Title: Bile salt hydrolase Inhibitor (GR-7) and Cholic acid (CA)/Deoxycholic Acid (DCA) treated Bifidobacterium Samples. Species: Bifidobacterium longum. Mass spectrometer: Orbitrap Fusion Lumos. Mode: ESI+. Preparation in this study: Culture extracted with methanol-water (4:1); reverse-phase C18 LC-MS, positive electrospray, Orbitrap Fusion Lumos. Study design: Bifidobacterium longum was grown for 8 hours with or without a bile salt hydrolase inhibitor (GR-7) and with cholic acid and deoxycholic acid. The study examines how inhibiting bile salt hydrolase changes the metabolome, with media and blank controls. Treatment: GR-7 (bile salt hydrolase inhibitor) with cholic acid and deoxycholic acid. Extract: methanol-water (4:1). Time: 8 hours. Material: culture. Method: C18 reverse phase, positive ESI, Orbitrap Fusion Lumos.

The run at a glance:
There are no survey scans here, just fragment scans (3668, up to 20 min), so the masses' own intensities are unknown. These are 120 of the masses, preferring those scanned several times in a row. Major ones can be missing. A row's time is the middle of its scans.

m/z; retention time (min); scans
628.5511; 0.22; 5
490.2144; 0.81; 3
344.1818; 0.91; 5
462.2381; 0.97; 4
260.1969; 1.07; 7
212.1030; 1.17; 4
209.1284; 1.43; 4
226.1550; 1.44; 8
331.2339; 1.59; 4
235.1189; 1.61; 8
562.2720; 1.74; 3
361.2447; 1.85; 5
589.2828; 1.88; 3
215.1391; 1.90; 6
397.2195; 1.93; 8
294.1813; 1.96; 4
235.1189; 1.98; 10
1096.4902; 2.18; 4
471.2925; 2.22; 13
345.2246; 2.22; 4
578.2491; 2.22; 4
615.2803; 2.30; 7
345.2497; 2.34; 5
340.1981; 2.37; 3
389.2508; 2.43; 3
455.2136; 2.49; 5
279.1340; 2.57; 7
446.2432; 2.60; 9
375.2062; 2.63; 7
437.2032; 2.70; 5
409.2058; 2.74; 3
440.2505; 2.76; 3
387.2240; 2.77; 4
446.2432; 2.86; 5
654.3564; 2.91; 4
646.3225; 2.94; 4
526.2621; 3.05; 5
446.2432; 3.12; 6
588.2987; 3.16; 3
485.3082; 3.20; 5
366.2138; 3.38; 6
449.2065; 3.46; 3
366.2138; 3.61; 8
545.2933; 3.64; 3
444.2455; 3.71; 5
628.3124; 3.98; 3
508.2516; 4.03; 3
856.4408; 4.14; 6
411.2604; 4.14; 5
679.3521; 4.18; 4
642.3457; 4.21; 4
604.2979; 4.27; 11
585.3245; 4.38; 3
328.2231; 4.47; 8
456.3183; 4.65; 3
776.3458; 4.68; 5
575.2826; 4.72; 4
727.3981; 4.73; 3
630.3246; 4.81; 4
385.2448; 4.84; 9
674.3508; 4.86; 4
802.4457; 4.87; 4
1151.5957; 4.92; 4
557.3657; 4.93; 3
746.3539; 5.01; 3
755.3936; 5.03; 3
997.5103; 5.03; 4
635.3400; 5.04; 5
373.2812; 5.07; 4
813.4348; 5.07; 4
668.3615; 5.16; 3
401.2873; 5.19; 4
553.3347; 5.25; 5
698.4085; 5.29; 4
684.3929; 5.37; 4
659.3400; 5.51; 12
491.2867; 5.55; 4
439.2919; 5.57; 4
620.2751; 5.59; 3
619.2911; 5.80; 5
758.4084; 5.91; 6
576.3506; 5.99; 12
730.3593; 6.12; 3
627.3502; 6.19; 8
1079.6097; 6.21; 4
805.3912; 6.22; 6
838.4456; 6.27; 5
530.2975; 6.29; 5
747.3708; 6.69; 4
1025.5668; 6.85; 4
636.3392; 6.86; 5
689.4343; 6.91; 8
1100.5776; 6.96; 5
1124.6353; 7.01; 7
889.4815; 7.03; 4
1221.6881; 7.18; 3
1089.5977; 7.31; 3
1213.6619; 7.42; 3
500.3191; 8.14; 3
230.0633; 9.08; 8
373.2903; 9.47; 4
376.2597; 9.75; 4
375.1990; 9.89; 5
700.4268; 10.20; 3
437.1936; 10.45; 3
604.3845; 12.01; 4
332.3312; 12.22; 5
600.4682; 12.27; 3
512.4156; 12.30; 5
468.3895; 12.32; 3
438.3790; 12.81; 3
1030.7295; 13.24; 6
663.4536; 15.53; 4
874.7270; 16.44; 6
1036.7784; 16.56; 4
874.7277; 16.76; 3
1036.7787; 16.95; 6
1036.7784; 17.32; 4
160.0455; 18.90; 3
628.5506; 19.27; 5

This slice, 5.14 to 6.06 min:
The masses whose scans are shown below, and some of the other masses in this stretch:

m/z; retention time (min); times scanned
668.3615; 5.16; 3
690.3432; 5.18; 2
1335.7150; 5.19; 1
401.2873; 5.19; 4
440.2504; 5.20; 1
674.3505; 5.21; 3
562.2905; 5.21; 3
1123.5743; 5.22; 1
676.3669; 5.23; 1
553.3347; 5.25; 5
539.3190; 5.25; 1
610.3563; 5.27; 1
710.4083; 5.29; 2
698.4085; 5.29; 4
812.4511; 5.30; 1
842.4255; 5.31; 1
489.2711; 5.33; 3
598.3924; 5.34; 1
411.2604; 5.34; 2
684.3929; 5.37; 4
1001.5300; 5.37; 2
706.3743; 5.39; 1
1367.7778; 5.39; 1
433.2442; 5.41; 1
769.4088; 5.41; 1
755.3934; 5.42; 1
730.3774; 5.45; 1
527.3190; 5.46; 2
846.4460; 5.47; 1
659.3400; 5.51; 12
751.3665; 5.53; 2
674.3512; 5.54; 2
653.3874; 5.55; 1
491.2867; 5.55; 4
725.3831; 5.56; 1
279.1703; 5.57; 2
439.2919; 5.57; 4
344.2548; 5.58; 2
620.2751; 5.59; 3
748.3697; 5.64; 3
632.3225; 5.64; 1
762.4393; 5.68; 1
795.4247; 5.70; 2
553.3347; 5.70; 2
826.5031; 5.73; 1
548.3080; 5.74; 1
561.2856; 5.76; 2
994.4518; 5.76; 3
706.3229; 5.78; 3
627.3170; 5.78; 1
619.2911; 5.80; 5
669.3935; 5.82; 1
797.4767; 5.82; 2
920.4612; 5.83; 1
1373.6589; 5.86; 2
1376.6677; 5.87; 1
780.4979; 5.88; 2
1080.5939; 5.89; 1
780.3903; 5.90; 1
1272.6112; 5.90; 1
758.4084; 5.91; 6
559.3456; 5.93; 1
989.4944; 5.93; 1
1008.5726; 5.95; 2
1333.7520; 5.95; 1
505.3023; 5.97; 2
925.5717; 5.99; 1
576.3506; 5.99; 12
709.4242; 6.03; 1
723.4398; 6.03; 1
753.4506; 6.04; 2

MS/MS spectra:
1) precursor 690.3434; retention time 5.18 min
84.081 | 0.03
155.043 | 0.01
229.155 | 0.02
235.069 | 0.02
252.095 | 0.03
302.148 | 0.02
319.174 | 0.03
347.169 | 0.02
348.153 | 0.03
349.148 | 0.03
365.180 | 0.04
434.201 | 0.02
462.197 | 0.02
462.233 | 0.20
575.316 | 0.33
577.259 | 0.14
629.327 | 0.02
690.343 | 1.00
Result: Likely formula C30H49N7O10 ([M+Na]+, ion C30H49N7NaO10+).
Peaks:
- 84.081 C5H10N+
- 155.043 C4H8N2NaO3+
- 229.155 C11H21N2O3+
- 235.069 C9H12N2NaO4+
- 252.095 C9H15N3NaO4+
- 302.148 C14H21N3NaO3+
- 462.197 C21H28N5O7+
- 575.316 C26H44N6NaO7+
- 577.259 C24H38N6NaO9+
- 629.327 C29H46N6NaO8+
- 690.343 precursor

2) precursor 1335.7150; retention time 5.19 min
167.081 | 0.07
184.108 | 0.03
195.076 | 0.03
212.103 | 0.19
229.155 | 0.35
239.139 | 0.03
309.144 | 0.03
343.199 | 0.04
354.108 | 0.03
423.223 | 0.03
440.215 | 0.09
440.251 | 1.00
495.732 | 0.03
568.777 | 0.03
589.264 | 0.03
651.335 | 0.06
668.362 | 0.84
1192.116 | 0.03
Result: Appears at about the same time as scan 1, and the two masses fit one molecule, C30H49N7O10, as [M+Na]+ there and [2M+H]+ here. That would make the ion C60H99N14O20+.
Peaks:
- 167.081 C8H11N2O2+
- 212.103 C9H14N3O3+
- 229.155 C11H21N2O3+
- 440.215 C20H26N9O3+

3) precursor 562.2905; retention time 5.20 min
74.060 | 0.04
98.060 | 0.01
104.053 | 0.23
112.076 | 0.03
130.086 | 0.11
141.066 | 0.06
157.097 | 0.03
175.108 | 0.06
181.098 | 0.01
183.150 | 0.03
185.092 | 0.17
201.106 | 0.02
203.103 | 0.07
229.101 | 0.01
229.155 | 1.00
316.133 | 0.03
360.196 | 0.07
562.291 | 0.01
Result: Likely formula C24H43N5O8S ([M+H]+, ion C24H44N5O8S+).
Peaks:
- 104.053 C4H10NS+
- 130.086 C6H12NO2+
- 141.066 C6H9N2O2+
- 175.108 C7H15N2O3+
- 185.092 C8H13N2O3+
- 203.103 C8H15N2O4+
- 229.155 C11H21N2O3+
- 562.291 precursor
Possible structures for C24H43N5O8S [M+H]+ (probability):
- CSCCC(NC(=O)C(NC(=O)C(N)C(C)O)C(C)O)C(=O)N1CCCC1C(=O)NC(CC(C)C)C(=O)O (in silico) (0.07)
- CCC(C)C(NC(=O)C1CCCN1C(=O)C(CCSC)NC(=O)C(NC(=O)C(N)C(C)O)C(C)O)C(=O)O (in silico) (0.05)
- other (0.88)

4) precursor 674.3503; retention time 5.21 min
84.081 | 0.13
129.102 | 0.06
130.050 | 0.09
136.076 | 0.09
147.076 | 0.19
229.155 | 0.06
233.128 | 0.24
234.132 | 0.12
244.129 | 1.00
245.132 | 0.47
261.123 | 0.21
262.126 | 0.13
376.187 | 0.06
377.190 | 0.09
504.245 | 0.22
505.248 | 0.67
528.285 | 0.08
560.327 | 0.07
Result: [M+H]+ of C32H47N7O9; a weak lead is CC(N)C(=O)NC(C(=O)N1CCCC1C(=O)NC(Cc1ccc(O)cc1)C(=O)N1CCCC1C(=O)NC(CCC(N)=O)C(=O)O)C(C)C or something close to it.
Peaks:
- 84.081 C5H10N+
- 129.102 C6H13N2O+
- 130.050 C5H8NO3+
- 136.076 C8H10NO+
- 147.076 C5H11N2O3+
- 229.155 C11H21N2O3+
- 233.128 C13H17N2O2+
- 244.129 C10H18N3O4+
- 261.123 C14H17N2O3+
- 262.126 C7H16N7O4+
- 376.187 C19H26N3O5+
- 504.245 C24H34N5O7+
- 505.248 C19H35N7O9+•
Possible structures for C32H47N7O9 [M+H]+ (probability):
- CC(N)C(=O)NC(C(=O)N1CCCC1C(=O)NC(Cc1ccc(O)cc1)C(=O)N1CCCC1C(=O)NC(CCC(N)=O)C(=O)O)C(C)C (0.35)
- other (0.65)

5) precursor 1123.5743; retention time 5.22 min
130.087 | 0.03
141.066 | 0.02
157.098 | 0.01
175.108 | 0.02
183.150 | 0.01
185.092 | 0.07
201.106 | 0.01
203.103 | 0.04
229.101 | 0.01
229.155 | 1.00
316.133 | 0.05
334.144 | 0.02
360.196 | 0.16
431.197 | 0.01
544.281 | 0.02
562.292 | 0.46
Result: Best ion formula, uncertain: C48H87N10O16S2+.
Peaks:
- 229.155 C11H21N2O3+

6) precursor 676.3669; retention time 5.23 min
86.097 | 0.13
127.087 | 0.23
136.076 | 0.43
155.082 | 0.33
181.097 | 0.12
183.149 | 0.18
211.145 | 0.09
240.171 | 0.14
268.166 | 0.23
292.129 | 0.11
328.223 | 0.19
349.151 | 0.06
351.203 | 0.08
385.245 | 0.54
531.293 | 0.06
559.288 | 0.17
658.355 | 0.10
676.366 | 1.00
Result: Likely formula C32H49N7O9 ([M+H]+, ion C32H50N7O9+).
Peaks:
- 86.097 C5H12N+
- 127.087 C6H11N2O+
- 136.076 C8H10NO+
- 155.082 C7H11N2O2+
- 181.097 C9H13N2O2+
- 183.149 C10H19N2O+
- 211.145 C11H19N2O2+
- 240.171 C12H22N3O2+
- 268.166 C13H22N3O3+
- 349.151 C16H21N4O5+
- 351.203 C17H27N4O4+
- 385.245 C18H33N4O5+
- 531.293 C26H39N6O6+
- 559.288 C27H39N6O7+
- 658.355 C32H48N7O8+
- 676.366 precursor

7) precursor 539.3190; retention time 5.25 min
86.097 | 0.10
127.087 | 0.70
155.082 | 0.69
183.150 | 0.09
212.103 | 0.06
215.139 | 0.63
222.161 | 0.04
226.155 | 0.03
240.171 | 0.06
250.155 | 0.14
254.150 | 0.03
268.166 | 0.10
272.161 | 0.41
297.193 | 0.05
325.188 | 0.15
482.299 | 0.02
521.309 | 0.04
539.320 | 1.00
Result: Likely formula C25H42N6O7 ([M+H]+, ion C25H43N6O7+).
Peaks:
- 86.097 C5H12N+
- 127.087 C6H11N2O+
- 155.082 C7H11N2O2+
- 183.150 C10H19N2O+
- 212.103 C9H14N3O3+
- 215.139 C10H19N2O3+
- 222.161 C12H20N3O+
- 240.171 C12H22N3O2+
- 250.155 C13H20N3O2+
- 254.150 C12H20N3O3+
- 268.166 C13H22N3O3+
- 272.161 C12H22N3O4+
- 297.193 C14H25N4O3+
- 521.309 C25H41N6O6+
- 539.320 precursor
Possible structures for C25H42N6O7 [M+H]+ (probability):
- CCC(C)C(NC(=O)C1CCCN1C(=O)CN)C(=O)NCC(=O)N1CCCC1C(=O)NC(C(=O)O)C(C)C (0.25)
- CC(C)CC(NC(=O)C1CCCN1C(=O)CN)C(=O)NCC(=O)N1CCCC1C(=O)NC(C(=O)O)C(C)C (in silico) (0.06)
- other (0.69)

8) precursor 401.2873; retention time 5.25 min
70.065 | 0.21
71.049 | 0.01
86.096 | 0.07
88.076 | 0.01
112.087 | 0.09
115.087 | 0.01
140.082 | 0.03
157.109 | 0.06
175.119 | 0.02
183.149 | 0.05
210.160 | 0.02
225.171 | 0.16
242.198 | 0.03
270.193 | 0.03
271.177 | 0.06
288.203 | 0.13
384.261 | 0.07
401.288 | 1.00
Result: [M+H]+ of C18H36N6O4; a weak lead is Arg-Ile-Ile, CCC(C)C(NC(=O)C(NC(=O)C(N)CCCN=C(N)N)C(C)CC)C(=O)O or something close to it. Class: Polypeptides.
Peaks:
- 70.065 C4H8N+
- 71.049 C4H7O+
- 86.096 C5H12N+
- 88.076 C4H10NO+
- 112.087 C5H10N3+
- 115.087 C5H11N2O+
- 140.082 C6H10N3O+
- 157.109 C6H13N4O+
- 175.119 C6H15N4O2+
- 183.149 C10H19N2O+
- 210.160 C11H20N3O+
- 225.171 C11H21N4O+
- 242.198 C11H24N5O+
- 270.193 C12H24N5O2+
- 271.177 C12H23N4O3+
- 288.203 C12H26N5O3+
- 384.261 C18H34N5O4+
- 401.288 precursor
Possible structures for C18H36N6O4 [M+H]+ (probability):
- Arg-Ile-Ile, CCC(C)C(NC(=O)C(NC(=O)C(N)CCCN=C(N)N)C(C)CC)C(=O)O (0.10)
- Arg-Leu-Leu, CC(C)CC(NC(=O)C(CC(C)C)NC(=O)C(N)CCCN=C(N)N)C(=O)O (0.05)
- Arg-Leu-Ile, CCC(C)C(NC(=O)C(CC(C)C)NC(=O)C(N)CCCN=C(N)N)C(=O)O (0.04)
- other (0.81)

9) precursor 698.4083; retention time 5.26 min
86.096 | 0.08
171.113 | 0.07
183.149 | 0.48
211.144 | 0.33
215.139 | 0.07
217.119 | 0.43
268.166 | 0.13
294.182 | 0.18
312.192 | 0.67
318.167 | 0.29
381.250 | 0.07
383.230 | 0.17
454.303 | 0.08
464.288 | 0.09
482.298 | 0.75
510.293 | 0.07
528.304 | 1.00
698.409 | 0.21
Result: Likely formula C32H55N7O10 ([M+H]+, ion C32H56N7O10+).
Peaks:
- 86.096 C5H12N+
- 171.113 C8H15N2O2+
- 183.149 C10H19N2O+
- 211.144 C11H19N2O2+
- 215.139 C10H19N2O3+
- 268.166 C13H22N3O3+
- 294.182 C15H24N3O3+
- 528.304 C26H44N2O9+•
- 698.409 precursor

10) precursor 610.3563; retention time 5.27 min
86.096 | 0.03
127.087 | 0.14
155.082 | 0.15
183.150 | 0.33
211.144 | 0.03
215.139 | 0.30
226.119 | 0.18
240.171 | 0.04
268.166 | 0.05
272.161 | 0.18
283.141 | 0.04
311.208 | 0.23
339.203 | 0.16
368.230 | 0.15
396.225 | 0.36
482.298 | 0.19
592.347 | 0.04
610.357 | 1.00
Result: Likely formula C28H47N7O8 ([M+H]+, ion C28H48N7O8+).
Peaks:
- 86.096 C5H12N+
- 127.087 C6H11N2O+
- 155.082 C7H11N2O2+
- 183.150 C10H19N2O+
- 211.144 C11H19N2O2+
- 215.139 C10H19N2O3+
- 226.119 C10H16N3O3+
- 240.171 C12H22N3O2+
- 268.166 C13H22N3O3+
- 339.203 C18H29NO5+•
- 368.230 C19H32N2O5+•
- 396.225 C20H32N2O6+•
- 610.357 precursor

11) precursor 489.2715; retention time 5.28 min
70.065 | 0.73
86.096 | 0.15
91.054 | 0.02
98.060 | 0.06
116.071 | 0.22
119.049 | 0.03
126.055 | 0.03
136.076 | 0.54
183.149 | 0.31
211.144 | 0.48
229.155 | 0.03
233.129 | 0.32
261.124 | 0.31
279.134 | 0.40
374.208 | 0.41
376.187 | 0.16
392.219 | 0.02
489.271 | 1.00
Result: [M+H]+ of C25H36N4O6; a weak lead is CC(C)CC(N)C(=O)N1CCCC1C(=O)NC(Cc1ccc(O)cc1)C(=O)N1CCCC1C(=O)O or something close to it.
Peaks:
- 70.065 C4H8N+
- 86.096 C5H12N+
- 98.060 C5H8NO+
- 116.071 C5H10NO2+
- 126.055 C6H8NO2+
- 136.076 C8H10NO+
- 183.149 C10H19N2O+
- 211.144 C11H19N2O2+
- 229.155 C11H21N2O3+
- 233.129 C13H17N2O2+
- 261.124 C14H17N2O3+
- 279.134 C14H19N2O4+
- 489.271 precursor

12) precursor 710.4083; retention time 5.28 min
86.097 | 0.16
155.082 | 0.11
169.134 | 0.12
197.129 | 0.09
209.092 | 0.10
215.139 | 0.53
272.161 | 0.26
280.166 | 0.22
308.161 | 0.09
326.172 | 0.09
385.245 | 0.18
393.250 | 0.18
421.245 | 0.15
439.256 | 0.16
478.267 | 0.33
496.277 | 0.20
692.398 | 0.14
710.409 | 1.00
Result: [M+H]+ of C33H55N7O10; a weak lead is CC(C)CC(NC(=O)C(NC(=O)C1CCCN1C(=O)C(N)CCC(=O)O)C(C)C)C(=O)NCC(=O)N1CCCC1C(=O)NC(C(=O)O)C(C)C or something close to it.
Peaks:
- 86.097 C5H12N+
- 155.082 C7H11N2O2+
- 169.134 C9H17N2O+
- 197.129 C10H17N2O2+
- 209.092 C10H13N2O3+
- 215.139 C10H19N2O3+
- 280.166 C14H22N3O3+
- 439.256 C21H35N4O6+
- 496.277 C23H38N5O7+
- 692.398 C33H54N7O9+
- 710.409 precursor

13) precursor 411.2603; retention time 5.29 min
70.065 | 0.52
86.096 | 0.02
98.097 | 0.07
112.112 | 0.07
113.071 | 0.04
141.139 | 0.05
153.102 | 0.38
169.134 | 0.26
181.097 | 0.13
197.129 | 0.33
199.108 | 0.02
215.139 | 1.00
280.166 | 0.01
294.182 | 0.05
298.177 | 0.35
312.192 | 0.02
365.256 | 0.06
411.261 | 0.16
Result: Likely formula C20H34N4O5 ([M+H]+, ion C20H35N4O5+). Class: Polypeptides.
Peaks:
- 70.065 C4H8N+
- 98.097 C6H12N+
- 112.112 C7H14N+
- 141.139 C8H17N2+
- 153.102 C8H13N2O+
- 169.134 C9H17N2O+
- 181.097 C9H13N2O2+
- 197.129 C10H17N2O2+
- 215.139 C10H19N2O3+
- 294.182 C15H24N3O3+
- 298.177 C14H24N3O4+
- 411.261 precursor

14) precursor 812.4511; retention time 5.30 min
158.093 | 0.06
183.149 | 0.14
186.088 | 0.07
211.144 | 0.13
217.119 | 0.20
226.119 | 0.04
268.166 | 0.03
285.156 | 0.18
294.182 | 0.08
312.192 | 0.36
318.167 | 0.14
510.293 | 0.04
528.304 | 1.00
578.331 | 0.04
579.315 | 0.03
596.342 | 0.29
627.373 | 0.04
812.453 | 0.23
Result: Likely formula C36H61N9O12 ([M+H]+, ion C36H62N9O12+).
Peaks:
- 158.093 C6H12N3O2+
- 183.149 C10H19N2O+
- 186.088 C7H12N3O3+
- 211.144 C11H19N2O2+
- 294.182 C15H24N3O3+
- 528.304 C25H38N9O4+
- 812.453 precursor

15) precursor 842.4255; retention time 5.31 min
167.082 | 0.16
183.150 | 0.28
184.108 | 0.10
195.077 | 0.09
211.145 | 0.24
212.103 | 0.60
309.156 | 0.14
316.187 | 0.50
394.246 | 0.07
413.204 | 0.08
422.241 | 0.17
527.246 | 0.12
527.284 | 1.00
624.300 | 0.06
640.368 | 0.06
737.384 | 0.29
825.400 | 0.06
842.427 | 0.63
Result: Likely formula C36H59N9O14 ([M+H]+, ion C36H60N9O14+).
Peaks:
- 167.082 C8H11N2O2+
- 183.150 C10H19N2O+
- 184.108 C8H14N3O2+
- 195.077 C9H11N2O3+
- 211.145 C11H19N2O2+
- 212.103 C9H14N3O3+
- 394.246 C20H28N9+
- 527.284 C27H43O10+
- 825.400 C36H57N8O14+
- 842.427 precursor

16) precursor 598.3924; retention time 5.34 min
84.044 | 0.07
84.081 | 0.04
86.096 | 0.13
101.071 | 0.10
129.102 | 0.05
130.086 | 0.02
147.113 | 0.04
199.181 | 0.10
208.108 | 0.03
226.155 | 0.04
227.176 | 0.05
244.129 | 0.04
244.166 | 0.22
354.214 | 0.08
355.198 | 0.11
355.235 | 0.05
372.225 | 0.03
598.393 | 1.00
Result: Likely formula C28H51N7O7 ([M+H]+, ion C28H52N7O7+).
Peaks:
- 84.044 C4H6NO+
- 84.081 C5H10N+
- 86.096 C5H12N+
- 101.071 C4H9N2O+
- 129.102 C6H13N2O+
- 130.086 C6H12NO2+
- 147.113 C6H15N2O2+
- 199.181 C11H23N2O+
- 208.108 C10H14N3O2+
- 226.155 C11H20N3O2+
- 227.176 C12H23N2O2+
- 244.166 C11H22N3O3+
- 354.214 C16H28N5O4+
- 355.198 C16H27N4O5+
- 598.393 precursor

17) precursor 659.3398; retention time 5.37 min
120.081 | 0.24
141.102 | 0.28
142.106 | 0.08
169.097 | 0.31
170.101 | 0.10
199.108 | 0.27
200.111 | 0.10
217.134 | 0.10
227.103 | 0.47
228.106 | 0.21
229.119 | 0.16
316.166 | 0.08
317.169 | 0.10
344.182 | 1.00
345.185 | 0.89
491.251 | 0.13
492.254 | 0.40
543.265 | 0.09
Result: Likely formula C32H46N6O9 ([M+H]+, ion C32H47N6O9+).
Peaks:
- 120.081 C8H10N+
- 141.102 C7H13N2O+
- 169.097 C8H13N2O2+
- 199.108 C9H15N2O3+
- 217.134 C13H17N2O+
- 316.166 C17H22N3O3+
- 492.254 C19H36N6O9+•
Possible structures for C32H46N6O9 [M+H]+ (probability):
- CC(N)C(=O)N1CCCC1C(=O)NC(Cc1ccccc1)C(=O)N1CCCC1C(=O)NC(CCC(=O)O)C(=O)NC(C(=O)O)C(C)C (in silico) (0.23)
- other (0.77)

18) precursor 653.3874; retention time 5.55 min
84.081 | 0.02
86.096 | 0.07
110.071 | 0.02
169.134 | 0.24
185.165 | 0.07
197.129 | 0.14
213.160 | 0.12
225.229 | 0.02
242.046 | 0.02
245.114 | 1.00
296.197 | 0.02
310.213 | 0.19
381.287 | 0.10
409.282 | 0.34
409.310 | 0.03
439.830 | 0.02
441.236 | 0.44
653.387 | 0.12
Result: [M+H]+ of C31H52N6O9; a weak lead is CC(C)CC(NC(=O)C(N)C(C)C)C(=O)N1CCCC1C(=O)NC(C(=O)N1CCCC1C(=O)NC(CCC(=O)O)C(=O)O)C(C)C or something close to it.
Peaks:
- 86.096 C5H12N+
- 169.134 C9H17N2O+
- 185.165 C10H21N2O+
- 197.129 C10H17N2O2+
- 213.160 C11H21N2O2+
- 310.213 C16H28N3O3+
- 409.282 C23H39NO5+•
- 441.236 C22H35NO8+•
- 653.387 precursor

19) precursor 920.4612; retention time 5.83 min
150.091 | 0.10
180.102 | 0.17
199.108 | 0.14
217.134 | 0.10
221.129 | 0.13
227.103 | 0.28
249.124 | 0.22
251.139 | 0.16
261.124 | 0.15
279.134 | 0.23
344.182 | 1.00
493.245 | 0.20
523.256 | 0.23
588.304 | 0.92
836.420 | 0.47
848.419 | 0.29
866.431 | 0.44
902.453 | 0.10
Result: Precursor loses 3 H2O to 866.431. By mass alone: 150.091 C9H12NO+. No formula scored well. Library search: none.

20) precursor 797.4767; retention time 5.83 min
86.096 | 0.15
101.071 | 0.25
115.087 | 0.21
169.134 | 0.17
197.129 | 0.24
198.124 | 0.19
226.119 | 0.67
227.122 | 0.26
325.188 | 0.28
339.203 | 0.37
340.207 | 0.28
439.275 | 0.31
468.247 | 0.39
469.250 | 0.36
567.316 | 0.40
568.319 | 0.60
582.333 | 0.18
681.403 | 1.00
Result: Likely formula C37H64N8O11 ([M+H]+, ion C37H65N8O11+). A better scan would help confirm this.
Peaks:
- 86.096 C5H12N+
- 101.071 C4H9N2O+
- 115.087 C5H11N2O+
- 169.134 C9H17N2O+
- 197.129 C10H17N2O2+
- 198.124 C9H16N3O2+
- 226.119 C10H16N3O3+
- 325.188 C16H21N8+
- 340.207 C13H30N3O7+
- 439.275 C18H39N4O8+
- 468.247 C23H36N2O8+•
- 469.250 C18H37N4O10+
- 567.316 C30H47O10+
- 568.319 C23H46N5O11+
- 582.333 C24H48N5O11+
- 681.403 C32H55N7O9+•

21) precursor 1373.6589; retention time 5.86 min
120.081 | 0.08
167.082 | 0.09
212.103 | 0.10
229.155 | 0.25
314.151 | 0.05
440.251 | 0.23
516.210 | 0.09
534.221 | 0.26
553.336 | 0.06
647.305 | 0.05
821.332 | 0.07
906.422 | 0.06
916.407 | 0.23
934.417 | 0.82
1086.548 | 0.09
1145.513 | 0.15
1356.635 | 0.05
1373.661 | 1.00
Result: By mass alone: 167.082 C8H11N2O2+, 120.081 C8H10N+. No formula scored well. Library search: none.

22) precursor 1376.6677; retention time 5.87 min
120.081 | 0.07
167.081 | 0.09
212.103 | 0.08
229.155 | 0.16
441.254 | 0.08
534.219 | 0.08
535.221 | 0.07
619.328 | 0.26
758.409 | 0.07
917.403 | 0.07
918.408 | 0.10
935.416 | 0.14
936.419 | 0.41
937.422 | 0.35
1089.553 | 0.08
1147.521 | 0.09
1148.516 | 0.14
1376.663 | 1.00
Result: By mass alone: 167.081 C8H11N2O2+, 120.081 C8H10N+. No formula scored well. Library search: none.

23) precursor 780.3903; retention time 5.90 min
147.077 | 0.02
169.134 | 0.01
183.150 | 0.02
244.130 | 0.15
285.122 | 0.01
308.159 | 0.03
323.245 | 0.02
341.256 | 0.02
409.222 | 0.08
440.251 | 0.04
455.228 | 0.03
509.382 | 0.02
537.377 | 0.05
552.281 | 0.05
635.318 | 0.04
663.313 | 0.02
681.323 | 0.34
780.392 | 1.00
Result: Likely formula C37H55N7O10 ([M+Na]+, ion C37H55N7NaO10+). A better scan would help confirm this.
Peaks:
- 147.077 C5H11N2O3+
- 183.150 C10H19N2O+
- 323.245 C20H32N2Na+
- 341.256 C20H34N2NaO+
- 780.392 precursor
Possible structures for C37H55N7O10 [M+Na]+ (probability):
- CC(NC(=O)C(N)C(C)C)C(=O)N1CCCC1C(=O)NC(Cc1ccccc1)C(=O)N1CCCC1C(=O)NC(CCC(=O)O)C(=O)NC(C(=O)O)C(C)C (in silico) (0.17)
- other (0.83)

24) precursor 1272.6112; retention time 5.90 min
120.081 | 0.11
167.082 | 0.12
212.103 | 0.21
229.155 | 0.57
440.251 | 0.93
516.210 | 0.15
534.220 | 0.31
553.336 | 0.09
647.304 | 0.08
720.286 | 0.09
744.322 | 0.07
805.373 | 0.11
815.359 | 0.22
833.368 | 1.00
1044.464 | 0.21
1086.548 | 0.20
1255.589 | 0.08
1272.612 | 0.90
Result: By mass alone: 167.082 C8H11N2O2+, 120.081 C8H10N+. No formula scored well. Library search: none.

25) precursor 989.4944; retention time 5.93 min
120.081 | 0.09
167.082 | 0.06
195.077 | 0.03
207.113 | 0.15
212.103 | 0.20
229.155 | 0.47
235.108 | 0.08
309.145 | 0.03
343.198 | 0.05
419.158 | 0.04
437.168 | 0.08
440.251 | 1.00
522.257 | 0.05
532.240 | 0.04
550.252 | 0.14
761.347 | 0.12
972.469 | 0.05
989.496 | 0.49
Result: Likely formula C45H68N10O15 ([M+H]+, ion C45H69N10O15+).
Peaks:
- 120.081 C8H10N+
- 167.082 C8H11N2O2+
- 207.113 C11H15N2O2+
- 212.103 C9H14N3O3+
- 229.155 C11H21N2O3+
- 235.108 C12H15N2O3+
- 343.198 C16H23N8O+
- 972.469 C45H66N9O15+
- 989.496 precursor

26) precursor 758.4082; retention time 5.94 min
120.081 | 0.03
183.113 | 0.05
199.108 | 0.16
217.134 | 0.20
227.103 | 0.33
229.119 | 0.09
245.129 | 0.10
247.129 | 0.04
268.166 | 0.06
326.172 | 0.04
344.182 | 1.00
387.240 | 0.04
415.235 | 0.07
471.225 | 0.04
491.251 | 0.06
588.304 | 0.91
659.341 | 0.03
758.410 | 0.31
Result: Appears at about the same time as scan 23, and together they fit one molecule, C37H55N7O10, as [M+Na]+ there and [M+H]+ here. The ion is then C37H56N7O10+.
Peaks:
- 183.113 C9H15N2O2+
- 199.108 C9H15N2O3+
- 217.134 C13H17N2O+
- 245.129 C14H17N2O2+
- 268.166 C13H22N3O3+
- 758.410 precursor
Possible structures for C37H55N7O10 [M+H]+ (probability):
- CC(NC(=O)C(N)C(C)C)C(=O)N1CCCC1C(=O)NC(Cc1ccccc1)C(=O)N1CCCC1C(=O)NC(CCC(=O)O)C(=O)NC(C(=O)O)C(C)C (in silico) (0.22)
- other (0.78)

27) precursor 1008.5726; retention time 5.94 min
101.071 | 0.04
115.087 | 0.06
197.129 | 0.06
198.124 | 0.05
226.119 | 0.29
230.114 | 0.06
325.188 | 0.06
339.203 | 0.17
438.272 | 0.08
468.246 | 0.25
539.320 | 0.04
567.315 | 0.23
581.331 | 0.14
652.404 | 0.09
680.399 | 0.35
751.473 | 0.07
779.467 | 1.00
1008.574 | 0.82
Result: [M+H]+ of C46H77N11O14; a weak lead is CCC(C)C(NC(=O)C(CCC(=O)O)NC(=O)C(CC(C)C)NC(=O)C(CCC(N)=O)NC(=O)C1CCCN1C(=O)C(N)C(C)C)C(=O)NC(C(=O)N1CCCC1C(=O)NC(CC(N)=O)C(=O)O)C(C)C or something close to it. Class: Peptidomimetics.
Peaks:
- 101.071 C4H9N2O+
- 115.087 C5H11N2O+
- 197.129 C10H17N2O2+
- 198.124 C9H16N3O2+
- 226.119 C10H16N3O3+
- 325.188 C16H21N8+
- 339.203 C17H23N8+
- 468.246 C22H30N9O3+
- 567.315 C27H39N10O4+
- 581.331 C28H41N10O4+
- 1008.574 precursor
Possible structures for C46H77N11O14 [M+H]+ (probability):
- CCC(C)C(NC(=O)C(CCC(=O)O)NC(=O)C(CC(C)C)NC(=O)C(CCC(N)=O)NC(=O)C1CCCN1C(=O)C(N)C(C)C)C(=O)NC(C(=O)N1CCCC1C(=O)NC(CC(N)=O)C(=O)O)C(C)C (0.18)
- other (0.82)

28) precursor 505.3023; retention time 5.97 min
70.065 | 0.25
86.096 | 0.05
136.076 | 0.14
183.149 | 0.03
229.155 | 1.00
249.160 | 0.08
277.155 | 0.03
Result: [M+H]+ of C26H40N4O6; a weak lead is CCC(C)C(NC(=O)C1CCCN1C(=O)C(NC(=O)C(N)Cc1ccc(O)cc1)C(C)CC)C(=O)O or something close to it.
Peaks:
- 70.065 C4H8N+
- 86.096 C5H12N+
- 136.076 C8H10NO+
- 229.155 C11H21N2O3+
- 249.160 C14H21N2O2+

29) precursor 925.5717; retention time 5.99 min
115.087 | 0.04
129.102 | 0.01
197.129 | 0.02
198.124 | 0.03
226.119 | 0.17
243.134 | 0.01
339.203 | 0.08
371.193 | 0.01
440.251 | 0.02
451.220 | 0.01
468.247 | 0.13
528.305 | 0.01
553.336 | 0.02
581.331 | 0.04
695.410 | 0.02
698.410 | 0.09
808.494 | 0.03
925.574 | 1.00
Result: Likely formula C43H76N10O12 ([M+H]+, ion C43H77N10O12+).
Peaks:
- 115.087 C5H11N2O+
- 129.102 C6H13N2O+
- 197.129 C10H17N2O2+
- 198.124 C9H16N3O2+
- 226.119 C10H16N3O3+
- 339.203 C17H23N8+
- 371.193 C17H23N8O2+
- 440.251 C21H30N9O2+
- 451.220 C22H27N8O3+
- 468.247 C22H30N9O3+
- 528.305 C25H38N9O4+
- 553.336 C30H49O9+
- 581.331 C31H49O10+
- 925.574 precursor

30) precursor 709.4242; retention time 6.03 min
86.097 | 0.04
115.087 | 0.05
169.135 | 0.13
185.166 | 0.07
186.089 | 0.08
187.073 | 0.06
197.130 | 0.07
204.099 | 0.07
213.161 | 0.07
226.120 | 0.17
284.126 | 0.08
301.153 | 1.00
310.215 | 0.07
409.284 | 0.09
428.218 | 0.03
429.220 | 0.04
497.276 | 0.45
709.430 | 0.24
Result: Likely formula C33H56N8O9 ([M+H]+, ion C33H57N8O9+). Class: Polypeptides.
Peaks:
- 86.097 C5H12N+
- 115.087 C5H11N2O+
- 187.073 C8H7N6+
- 204.099 C8H10N7+
- 301.153 C15H19N5O2+•
- 409.284 C26H37N2O2+
- 429.220 C16H29N8O6+
- 709.430 precursor

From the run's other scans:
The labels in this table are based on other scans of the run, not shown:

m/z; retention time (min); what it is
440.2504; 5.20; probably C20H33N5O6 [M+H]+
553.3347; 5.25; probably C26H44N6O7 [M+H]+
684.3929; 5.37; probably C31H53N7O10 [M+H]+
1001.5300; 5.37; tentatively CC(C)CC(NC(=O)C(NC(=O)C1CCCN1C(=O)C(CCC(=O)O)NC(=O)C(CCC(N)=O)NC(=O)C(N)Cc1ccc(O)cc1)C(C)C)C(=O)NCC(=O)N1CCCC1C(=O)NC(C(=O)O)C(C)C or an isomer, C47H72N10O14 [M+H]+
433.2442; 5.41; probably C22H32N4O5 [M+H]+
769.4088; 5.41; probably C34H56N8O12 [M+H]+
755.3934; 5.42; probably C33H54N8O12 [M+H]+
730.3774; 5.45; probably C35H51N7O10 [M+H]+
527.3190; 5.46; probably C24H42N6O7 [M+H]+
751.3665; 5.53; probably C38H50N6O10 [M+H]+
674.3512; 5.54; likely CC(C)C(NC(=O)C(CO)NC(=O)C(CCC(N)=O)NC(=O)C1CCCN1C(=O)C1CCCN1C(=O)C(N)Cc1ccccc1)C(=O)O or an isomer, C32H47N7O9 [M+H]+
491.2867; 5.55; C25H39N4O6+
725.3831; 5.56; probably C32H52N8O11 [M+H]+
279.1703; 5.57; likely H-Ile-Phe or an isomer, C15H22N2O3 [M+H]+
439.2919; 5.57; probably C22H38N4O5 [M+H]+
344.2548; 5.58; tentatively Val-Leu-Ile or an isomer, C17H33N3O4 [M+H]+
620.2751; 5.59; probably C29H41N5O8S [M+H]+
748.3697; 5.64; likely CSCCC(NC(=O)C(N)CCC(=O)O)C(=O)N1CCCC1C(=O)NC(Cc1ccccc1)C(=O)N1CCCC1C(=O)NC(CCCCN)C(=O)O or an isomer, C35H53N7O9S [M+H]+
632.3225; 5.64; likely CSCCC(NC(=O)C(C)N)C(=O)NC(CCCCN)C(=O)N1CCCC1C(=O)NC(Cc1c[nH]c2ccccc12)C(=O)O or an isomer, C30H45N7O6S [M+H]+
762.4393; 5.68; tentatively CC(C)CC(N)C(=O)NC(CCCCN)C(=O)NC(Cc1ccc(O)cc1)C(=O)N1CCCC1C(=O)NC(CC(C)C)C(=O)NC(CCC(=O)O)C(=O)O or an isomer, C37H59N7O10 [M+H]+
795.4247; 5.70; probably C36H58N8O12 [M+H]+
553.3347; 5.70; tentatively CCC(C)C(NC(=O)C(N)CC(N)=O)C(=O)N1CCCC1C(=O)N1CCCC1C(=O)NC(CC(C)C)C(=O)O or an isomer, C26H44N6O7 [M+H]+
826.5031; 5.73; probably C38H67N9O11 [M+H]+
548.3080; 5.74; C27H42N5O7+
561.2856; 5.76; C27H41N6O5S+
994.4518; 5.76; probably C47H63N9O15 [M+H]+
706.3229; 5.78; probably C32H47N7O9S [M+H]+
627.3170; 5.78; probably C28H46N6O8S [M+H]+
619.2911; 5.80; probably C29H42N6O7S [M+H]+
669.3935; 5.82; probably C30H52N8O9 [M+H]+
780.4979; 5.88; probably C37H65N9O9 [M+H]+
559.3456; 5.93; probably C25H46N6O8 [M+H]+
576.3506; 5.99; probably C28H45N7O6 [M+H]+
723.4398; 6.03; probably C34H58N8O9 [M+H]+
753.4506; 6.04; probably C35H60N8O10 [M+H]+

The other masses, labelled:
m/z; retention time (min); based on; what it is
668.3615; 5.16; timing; probably [M+H]+ of the molecule that gives 690.3432 (C30H49N7O10)
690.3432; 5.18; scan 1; probably C30H49N7O10 [M+Na]+
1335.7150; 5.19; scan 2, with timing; probably [2M+H]+ of the molecule that gives 690.3432 (C30H49N7O10)
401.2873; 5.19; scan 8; tentatively Arg-Ile-Ile or an isomer, C18H36N6O4 [M+H]+
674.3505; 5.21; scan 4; tentatively CC(N)C(=O)NC(C(=O)N1CCCC1C(=O)NC(Cc1ccc(O)cc1)C(=O)N1CCCC1C(=O)NC(CCC(N)=O)C(=O)O)C(C)C or an isomer, C32H47N7O9 [M+H]+
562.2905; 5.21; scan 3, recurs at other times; probably C24H43N5O8S [M+H]+ (perhaps background, or a peak's tail)
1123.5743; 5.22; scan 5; tentatively C48H87N10O16S2+
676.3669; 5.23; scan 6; probably C32H49N7O9 [M+H]+
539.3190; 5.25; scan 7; probably C25H42N6O7 [M+H]+
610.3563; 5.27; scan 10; probably C28H47N7O8 [M+H]+
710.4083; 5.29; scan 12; tentatively CC(C)CC(NC(=O)C(NC(=O)C1CCCN1C(=O)C(N)CCC(=O)O)C(C)C)C(=O)NCC(=O)N1CCCC1C(=O)NC(C(=O)O)C(C)C or an isomer, C33H55N7O10 [M+H]+
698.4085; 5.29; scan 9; probably C32H55N7O10 [M+H]+
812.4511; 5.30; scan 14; probably C36H61N9O12 [M+H]+
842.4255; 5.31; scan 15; probably C36H59N9O14 [M+H]+
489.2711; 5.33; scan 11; tentatively CC(C)CC(N)C(=O)N1CCCC1C(=O)NC(Cc1ccc(O)cc1)C(=O)N1CCCC1C(=O)O or an isomer, C25H36N4O6 [M+H]+
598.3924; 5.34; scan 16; probably C28H51N7O7 [M+H]+
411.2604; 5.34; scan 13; probably C20H34N4O5 [M+H]+
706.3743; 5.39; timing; probably [M+Na]+ of the molecule that gives 684.3929 (C31H53N7O10)
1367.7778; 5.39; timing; probably [2M+H]+ of the molecule that gives 684.3929 (C31H53N7O10)
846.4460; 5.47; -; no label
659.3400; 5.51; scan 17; probably C32H46N6O9 [M+H]+
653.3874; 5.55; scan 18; tentatively CC(C)CC(NC(=O)C(N)C(C)C)C(=O)N1CCCC1C(=O)NC(C(=O)N1CCCC1C(=O)NC(CCC(=O)O)C(=O)O)C(C)C or an isomer, C31H52N6O9 [M+H]+
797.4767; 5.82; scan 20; probably C37H64N8O11 [M+H]+
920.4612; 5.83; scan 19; no label
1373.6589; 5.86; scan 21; no label
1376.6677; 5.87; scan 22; no label
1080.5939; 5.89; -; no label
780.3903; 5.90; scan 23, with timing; probably [M+Na]+ of the molecule that gives 758.4084 (C37H55N7O10)
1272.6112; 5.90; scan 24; no label
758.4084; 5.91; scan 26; probably C37H55N7O10 [M+H]+
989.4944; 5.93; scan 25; probably C45H68N10O15 [M+H]+
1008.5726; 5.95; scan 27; tentatively CCC(C)C(NC(=O)C(CCC(=O)O)NC(=O)C(CC(C)C)NC(=O)C(CCC(N)=O)NC(=O)C1CCCN1C(=O)C(N)C(C)C)C(=O)NC(C(=O)N1CCCC1C(=O)NC(CC(N)=O)C(=O)O)C(C)C or an isomer, C46H77N11O14 [M+H]+
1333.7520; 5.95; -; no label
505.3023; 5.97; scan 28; tentatively CCC(C)C(NC(=O)C1CCCN1C(=O)C(NC(=O)C(N)Cc1ccc(O)cc1)C(C)CC)C(=O)O or an isomer, C26H40N4O6 [M+H]+
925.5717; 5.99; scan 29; probably C43H76N10O12 [M+H]+
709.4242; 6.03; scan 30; probably C33H56N8O9 [M+H]+

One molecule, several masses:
- At 5.18 min, 3 masses probably come from one molecule, C30H49N7O10: 690.3432 [M+Na]+, 668.3615 [M+H]+ and 1335.7150 [2M+H]+.
- At 5.37 min, 3 masses probably come from one molecule, C31H53N7O10: 684.3929 [M+H]+, 706.3743 [M+Na]+ and 1367.7778 [2M+H]+.
- At 5.91 min, 2 masses probably come from one molecule, C37H55N7O10: 758.4084 [M+H]+ and 780.3903 [M+Na]+.